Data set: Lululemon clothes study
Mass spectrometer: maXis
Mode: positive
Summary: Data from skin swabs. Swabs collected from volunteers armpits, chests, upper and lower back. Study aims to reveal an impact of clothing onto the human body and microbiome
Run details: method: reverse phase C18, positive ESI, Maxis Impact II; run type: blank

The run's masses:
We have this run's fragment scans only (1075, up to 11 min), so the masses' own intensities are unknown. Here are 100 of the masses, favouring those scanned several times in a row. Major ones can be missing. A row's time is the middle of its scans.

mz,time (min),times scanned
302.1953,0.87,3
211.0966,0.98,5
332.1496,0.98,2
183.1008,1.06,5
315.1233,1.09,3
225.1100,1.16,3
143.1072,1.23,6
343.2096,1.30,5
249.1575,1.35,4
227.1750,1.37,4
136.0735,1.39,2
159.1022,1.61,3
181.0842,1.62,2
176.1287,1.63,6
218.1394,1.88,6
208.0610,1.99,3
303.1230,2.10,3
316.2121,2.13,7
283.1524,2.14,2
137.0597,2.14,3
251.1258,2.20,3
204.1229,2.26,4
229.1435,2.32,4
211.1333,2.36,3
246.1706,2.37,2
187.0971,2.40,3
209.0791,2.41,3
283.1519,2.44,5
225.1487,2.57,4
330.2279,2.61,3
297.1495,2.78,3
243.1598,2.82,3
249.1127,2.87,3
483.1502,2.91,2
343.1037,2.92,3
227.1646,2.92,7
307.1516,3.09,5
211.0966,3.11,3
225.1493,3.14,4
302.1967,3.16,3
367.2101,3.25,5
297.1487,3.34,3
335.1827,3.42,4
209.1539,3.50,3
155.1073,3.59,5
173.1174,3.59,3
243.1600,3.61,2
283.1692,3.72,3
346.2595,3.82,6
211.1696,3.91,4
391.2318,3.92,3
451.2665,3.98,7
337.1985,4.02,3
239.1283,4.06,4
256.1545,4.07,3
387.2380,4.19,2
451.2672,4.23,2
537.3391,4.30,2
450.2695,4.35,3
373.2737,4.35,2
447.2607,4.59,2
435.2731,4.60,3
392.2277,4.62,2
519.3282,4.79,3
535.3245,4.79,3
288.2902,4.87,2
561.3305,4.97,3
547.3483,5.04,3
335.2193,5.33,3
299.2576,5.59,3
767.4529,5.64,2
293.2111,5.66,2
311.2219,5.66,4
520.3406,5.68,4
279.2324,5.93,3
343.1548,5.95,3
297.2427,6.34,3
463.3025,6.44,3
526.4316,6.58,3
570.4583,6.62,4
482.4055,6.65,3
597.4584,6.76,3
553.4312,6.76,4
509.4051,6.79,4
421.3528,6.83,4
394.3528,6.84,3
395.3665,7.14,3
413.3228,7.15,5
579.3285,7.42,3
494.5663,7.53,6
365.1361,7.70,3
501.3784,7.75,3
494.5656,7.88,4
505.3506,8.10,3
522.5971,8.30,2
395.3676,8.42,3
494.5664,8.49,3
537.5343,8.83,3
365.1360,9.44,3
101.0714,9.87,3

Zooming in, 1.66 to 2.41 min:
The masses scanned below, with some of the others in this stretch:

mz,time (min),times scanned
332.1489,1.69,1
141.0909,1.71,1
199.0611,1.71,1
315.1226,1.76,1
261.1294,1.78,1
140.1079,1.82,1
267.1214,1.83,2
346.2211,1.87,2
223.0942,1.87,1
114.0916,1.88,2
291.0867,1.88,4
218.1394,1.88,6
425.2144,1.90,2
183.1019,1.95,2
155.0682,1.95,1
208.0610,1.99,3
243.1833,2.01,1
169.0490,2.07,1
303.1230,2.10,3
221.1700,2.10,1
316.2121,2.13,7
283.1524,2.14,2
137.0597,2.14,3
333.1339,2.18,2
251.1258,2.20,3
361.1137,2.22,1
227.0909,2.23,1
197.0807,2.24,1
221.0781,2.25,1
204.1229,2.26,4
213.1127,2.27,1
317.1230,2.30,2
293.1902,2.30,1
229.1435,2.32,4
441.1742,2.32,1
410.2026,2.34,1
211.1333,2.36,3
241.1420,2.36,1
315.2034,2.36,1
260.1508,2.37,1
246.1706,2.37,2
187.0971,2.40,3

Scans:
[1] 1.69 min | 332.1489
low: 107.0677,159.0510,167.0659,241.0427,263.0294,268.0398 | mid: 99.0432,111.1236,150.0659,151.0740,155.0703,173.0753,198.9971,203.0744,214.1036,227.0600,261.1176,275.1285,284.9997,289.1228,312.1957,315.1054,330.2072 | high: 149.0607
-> Tentative composition C18H22NO5+. This scan alone may not settle the call.
Peak assignments: 275.1285 C16H19O4+ loss of C2H3NO; 155.0703 C8H11O3+; 151.0740 C9H11O2+; 149.0607 C9H9O2+; 99.0432 C5H7O2+

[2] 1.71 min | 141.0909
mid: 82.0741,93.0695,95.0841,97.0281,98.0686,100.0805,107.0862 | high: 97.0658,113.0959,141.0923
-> Ion C8H13O2+, likely [M+H]+ of C8H12O2; structure open.
Peak assignments: 141.0923 precursor; 113.0959 C7H13O+ loss of CO; 97.0658 C6H9O+ loss of C2H4O; 97.0281 C5H5O2+ loss of C3H8; 95.0841 C7H11+ loss of CH2O2; 93.0695 C7H9+ loss of CH4O2

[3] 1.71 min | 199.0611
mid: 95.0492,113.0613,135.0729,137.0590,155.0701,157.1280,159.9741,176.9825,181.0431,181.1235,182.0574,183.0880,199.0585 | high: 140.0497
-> Ion C9H11O5+, likely [M+H]+ of C9H10O5; structure open.

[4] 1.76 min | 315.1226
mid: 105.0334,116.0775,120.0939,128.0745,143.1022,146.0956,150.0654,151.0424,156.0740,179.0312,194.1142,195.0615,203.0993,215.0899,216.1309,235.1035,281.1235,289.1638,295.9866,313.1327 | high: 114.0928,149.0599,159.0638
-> Tentative composition C18H19O5+. This scan alone may not settle the call. Much of the strong signal is not assigned to this ion.

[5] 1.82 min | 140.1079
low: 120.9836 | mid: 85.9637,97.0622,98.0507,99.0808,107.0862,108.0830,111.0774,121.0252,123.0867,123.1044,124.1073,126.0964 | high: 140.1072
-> The ion is C8H14NO+. This scan alone may not settle the call.

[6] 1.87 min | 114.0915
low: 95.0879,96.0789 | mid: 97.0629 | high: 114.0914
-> Tentative composition C6H12NO+. This scan alone may not settle the call.

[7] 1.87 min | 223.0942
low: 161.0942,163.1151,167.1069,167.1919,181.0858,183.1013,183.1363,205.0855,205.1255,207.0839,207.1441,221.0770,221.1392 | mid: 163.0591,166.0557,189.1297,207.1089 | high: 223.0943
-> Tentative composition C10H16NaO4+. This ion alone may not settle the call.

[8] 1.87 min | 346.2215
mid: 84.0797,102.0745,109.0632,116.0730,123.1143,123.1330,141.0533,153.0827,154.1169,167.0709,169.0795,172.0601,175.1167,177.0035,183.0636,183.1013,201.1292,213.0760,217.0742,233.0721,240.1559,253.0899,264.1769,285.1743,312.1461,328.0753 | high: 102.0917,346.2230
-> Tentative composition C17H32NO6+. This spectrum alone may not be enough to confirm it. Much of the strong signal is not assigned to this ion.

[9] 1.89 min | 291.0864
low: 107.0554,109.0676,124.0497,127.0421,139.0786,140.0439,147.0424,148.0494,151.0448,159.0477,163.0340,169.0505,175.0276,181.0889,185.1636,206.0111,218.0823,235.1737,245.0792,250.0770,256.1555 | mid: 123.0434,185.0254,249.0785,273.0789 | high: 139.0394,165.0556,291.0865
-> Ion C15H15O6+, likely [M+H]+ of C15H14O6; structure open. Class: Flavonoids.
Possible structures for C15H14O6 [M+H]+ (probability): epicatechin, Oc1cc(O)c2c(c1)OC(c1ccc(O)c(O)c1)C(O)C2: 0.24; 2-(2,3-dihydroxyphenyl)-3,4-dihydro-2H-chromene-3,5,7-triol, Oc1cc(O)c2c(c1)OC(c1cccc(O)c1O)C(O)C2: 0.13; O=C1C=CC(C2Oc3cc(O)cc(O)c3CC2O)CC1=O: 0.07; Oc1cc(C2Oc3cccc(O)c3CC2O)cc(O)c1O: 0.04; other: 0.52
Peak assignments: 291.0865 precursor; 273.0789 C15H13O5+ loss of H2O; 249.0785 C13H13O5+ loss of C2H2O; 245.0792 C14H13O4+ loss of CH2O2; 169.0505 C8H9O4+; 165.0556 C9H9O3+; 147.0424 C9H7O2+; 139.0394 C7H7O3+; 123.0434 C7H7O2+

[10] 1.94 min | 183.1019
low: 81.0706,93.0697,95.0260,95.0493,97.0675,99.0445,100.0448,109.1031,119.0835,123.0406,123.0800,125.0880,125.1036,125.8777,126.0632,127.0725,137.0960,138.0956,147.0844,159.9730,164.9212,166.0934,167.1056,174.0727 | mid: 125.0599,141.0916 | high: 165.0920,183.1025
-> Ion C10H15O3+, likely [M+H]+ of C10H14O3; structure open.
Peak assignments: 183.1025 precursor; 165.0920 C10H13O2+ loss of H2O; 141.0916 C8H13O2+ loss of C2H2O; 137.0960 C9H13O+ loss of CH2O2; 125.0599 C7H9O2+ loss of C3H6O; 123.0800 C8H11O+ loss of C2H4O2; 109.1031 C8H13+ loss of C2H2O3; 99.0445 C5H7O2+ loss of C5H8O; 95.0493 C6H7O+ loss of C4H8O2; 93.0697 C7H9+ loss of C3H6O3; 81.0706 C6H9+

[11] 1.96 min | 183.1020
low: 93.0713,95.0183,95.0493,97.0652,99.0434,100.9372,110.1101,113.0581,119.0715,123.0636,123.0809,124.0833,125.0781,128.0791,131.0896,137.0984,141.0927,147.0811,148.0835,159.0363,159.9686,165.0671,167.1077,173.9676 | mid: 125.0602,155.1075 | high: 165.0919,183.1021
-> The ion is C10H15O3+.
Peak assignments: 183.1021 precursor; 165.0919 C10H13O2+ loss of H2O; 155.1075 C9H15O2+ loss of CO; 147.0811 C10H11O+ loss of 2 H2O; 141.0927 C8H13O2+ loss of C2H2O; 125.0602 C7H9O2+ loss of C3H6O; 123.0809 C8H11O+ loss of C2H4O2; 119.0715 C5H11O3+ loss of C5H4; 113.0581 C6H9O2+ loss of C4H6O; 99.0434 C5H7O2+ loss of C5H8O; 97.0652 C6H9O+ loss of C4H6O2; 95.0493 C6H7O+ loss of C4H8O2; 93.0713 C7H9+ loss of C3H6O3

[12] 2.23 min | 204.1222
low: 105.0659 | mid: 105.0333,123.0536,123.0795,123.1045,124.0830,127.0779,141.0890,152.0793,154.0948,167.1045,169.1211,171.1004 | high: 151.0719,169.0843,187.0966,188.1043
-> Ion C9H18NO4+, likely [M+NH4]+ of C9H14O4; structure open.
Possible structures for C9H14O4 [M+NH4]+ (probability): 5-(2-Methylpropyl)tetrahydro-2-oxo-3-furancarboxylic acid, CC(C)CC1CC(C(=O)O)C(=O)O1: 0.11; 5-Butyltetrahydro-2-oxo-3-furancarboxylic acid, CCCCC1CC(C(=O)O)C(=O)O1: 0.05; 3-(Carboxymethyl)-2,2-dimethylcyclobutanecarboxylic acid, CC1(C)C(CC(=O)O)CC1C(=O)O: 0.03; 4-butyl-5-oxooxolane-2-carboxylic acid, CCCCC1CC(C(=O)O)OC1=O: 0.03; other: 0.78
Peak assignments: 187.0966 C9H15O4+ loss of NH3; 169.0843 C9H13O3+ loss of H2O + NH3; 123.0795 C8H11O+; 105.0333 C7H5O+

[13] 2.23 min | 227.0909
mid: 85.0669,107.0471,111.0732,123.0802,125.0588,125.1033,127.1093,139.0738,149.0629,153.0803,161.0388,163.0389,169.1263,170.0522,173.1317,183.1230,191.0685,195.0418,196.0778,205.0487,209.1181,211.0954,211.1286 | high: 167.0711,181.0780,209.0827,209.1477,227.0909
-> Tentative composition C11H15O5+. Much of the strong signal is not assigned to this ion.

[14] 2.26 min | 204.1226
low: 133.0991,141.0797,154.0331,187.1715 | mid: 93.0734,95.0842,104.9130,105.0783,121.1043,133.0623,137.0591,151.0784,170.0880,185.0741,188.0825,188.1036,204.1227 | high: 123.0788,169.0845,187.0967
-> Ion C9H18NO4+, likely [M+NH4]+ of C9H14O4; structure open.
Possible structures for C9H14O4 [M+NH4]+ (probability): 5-(2-Methylpropyl)tetrahydro-2-oxo-3-furancarboxylic acid, CC(C)CC1CC(C(=O)O)C(=O)O1: 0.11; 5-Butyltetrahydro-2-oxo-3-furancarboxylic acid, CCCCC1CC(C(=O)O)C(=O)O1: 0.05; 3-(Carboxymethyl)-2,2-dimethylcyclobutanecarboxylic acid, CC1(C)C(CC(=O)O)CC1C(=O)O: 0.03; 4-butyl-5-oxooxolane-2-carboxylic acid, CCCCC1CC(C(=O)O)OC1=O: 0.03; other: 0.78
Peak assignments: 204.1227 precursor; 187.0967 C9H15O4+ loss of NH3; 169.0845 C9H13O3+ loss of H2O + NH3; 137.0591 C8H9O2+; 123.0788 C8H11O+; 95.0842 C7H11+

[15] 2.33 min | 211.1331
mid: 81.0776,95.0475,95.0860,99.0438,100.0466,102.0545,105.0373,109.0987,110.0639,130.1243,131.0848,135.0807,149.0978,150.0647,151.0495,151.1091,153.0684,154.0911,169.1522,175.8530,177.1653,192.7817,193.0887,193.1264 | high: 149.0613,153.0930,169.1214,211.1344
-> The ion is C12H19O3+.

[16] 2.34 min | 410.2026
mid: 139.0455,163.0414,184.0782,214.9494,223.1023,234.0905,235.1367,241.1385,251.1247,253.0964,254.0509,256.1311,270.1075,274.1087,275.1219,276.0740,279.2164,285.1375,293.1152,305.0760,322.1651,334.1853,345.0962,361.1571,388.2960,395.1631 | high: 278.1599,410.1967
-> Neutral losses: C5H8O4 to 278.1599. Formula: undetermined. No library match.

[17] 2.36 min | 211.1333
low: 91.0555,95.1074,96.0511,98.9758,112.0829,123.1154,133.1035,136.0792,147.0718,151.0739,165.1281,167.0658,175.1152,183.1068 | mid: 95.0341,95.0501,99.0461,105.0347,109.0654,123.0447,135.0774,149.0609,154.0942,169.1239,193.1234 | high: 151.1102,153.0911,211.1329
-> The ion is C12H19O3+.
Peak assignments: 211.1329 precursor; 193.1234 C12H17O2+ loss of H2O; 169.1239 C10H17O2+ loss of C2H2O; 165.1281 C11H17O+ loss of CH2O2; 153.0911 C9H13O2+ loss of C3H6O; 151.1102 C10H15O+ loss of C2H4O2; 151.0739 C9H11O2+ loss of C3H8O; 149.0609 C9H9O2+; 123.1154 C9H15+ loss of C3H4O3; 123.0447 C7H7O2+ loss of C5H12O; 109.0654 C7H9O+; 105.0347 C7H5O+; 95.0501 C6H7O+; 91.0555 C7H7+

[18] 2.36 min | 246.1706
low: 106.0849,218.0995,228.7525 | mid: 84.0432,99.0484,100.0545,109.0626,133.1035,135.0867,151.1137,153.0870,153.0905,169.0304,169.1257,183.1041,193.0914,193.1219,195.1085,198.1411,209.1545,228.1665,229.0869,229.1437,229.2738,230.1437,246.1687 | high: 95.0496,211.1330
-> Tentative composition C12H24NO4+.

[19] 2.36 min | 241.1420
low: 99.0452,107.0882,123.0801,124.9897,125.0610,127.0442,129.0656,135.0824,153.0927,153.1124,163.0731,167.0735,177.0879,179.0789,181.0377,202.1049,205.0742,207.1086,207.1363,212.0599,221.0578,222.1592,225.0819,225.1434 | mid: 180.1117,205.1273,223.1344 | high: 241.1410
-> Tentative composition C13H21O4+. This scan alone may not settle the call.

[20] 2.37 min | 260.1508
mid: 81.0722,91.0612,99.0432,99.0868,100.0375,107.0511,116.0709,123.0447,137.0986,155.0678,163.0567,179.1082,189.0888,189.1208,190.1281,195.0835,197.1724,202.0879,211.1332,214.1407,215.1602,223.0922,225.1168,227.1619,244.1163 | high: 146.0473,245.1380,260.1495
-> Tentative composition C12H22NO5+. This scan alone may not settle the call. Much of the strong signal is not assigned to this ion.

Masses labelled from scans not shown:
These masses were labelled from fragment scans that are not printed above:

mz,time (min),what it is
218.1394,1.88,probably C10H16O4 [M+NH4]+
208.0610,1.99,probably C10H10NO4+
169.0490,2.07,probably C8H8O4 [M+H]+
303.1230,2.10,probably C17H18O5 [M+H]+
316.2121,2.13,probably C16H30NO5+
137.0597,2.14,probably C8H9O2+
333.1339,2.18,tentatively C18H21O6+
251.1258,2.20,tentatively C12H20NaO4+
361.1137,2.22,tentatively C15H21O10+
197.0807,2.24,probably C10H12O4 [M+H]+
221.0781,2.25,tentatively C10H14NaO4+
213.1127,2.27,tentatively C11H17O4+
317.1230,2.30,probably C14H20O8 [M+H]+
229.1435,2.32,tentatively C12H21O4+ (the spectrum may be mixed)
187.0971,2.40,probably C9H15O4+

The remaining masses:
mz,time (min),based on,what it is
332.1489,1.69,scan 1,tentatively C18H22NO5+
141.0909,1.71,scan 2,probably C8H12O2 [M+H]+
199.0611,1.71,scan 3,probably C9H10O5 [M+H]+
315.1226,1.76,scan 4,tentatively C18H19O5+ (the spectrum may be mixed)
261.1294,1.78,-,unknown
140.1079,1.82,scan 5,probably C8H14NO+
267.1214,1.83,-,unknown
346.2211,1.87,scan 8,tentatively C17H32NO6+ (the spectrum may be mixed)
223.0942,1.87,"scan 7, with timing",probably [M+Na]+ of the molecule that gives 218.1394 (C10H16O4)
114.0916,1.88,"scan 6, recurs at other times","tentatively C6H12NO+ (perhaps background, or a peak's tail)"
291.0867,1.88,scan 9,probably C15H14O6 [M+H]+
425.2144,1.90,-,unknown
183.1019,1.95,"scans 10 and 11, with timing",probably [M+H-H2O]+ of the molecule that gives 218.1394 (C10H16O4)
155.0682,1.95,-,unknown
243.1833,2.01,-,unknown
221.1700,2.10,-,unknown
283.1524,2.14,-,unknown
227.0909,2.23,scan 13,tentatively C11H15O5+ (the spectrum may be mixed)
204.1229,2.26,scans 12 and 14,probably C9H14O4 [M+NH4]+
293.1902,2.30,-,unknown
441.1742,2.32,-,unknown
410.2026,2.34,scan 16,unknown
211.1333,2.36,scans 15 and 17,probably C12H19O3+
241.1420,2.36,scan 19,tentatively C13H21O4+
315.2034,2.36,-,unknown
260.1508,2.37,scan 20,tentatively C12H22NO5+ (the spectrum may be mixed)
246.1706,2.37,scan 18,tentatively C12H24NO4+

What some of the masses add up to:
- At 1.88 min, 3 masses probably come from one molecule, C10H16O4: 218.1394 [M+NH4]+, 223.0942 [M+Na]+ and 183.1019 [M+H-H2O]+.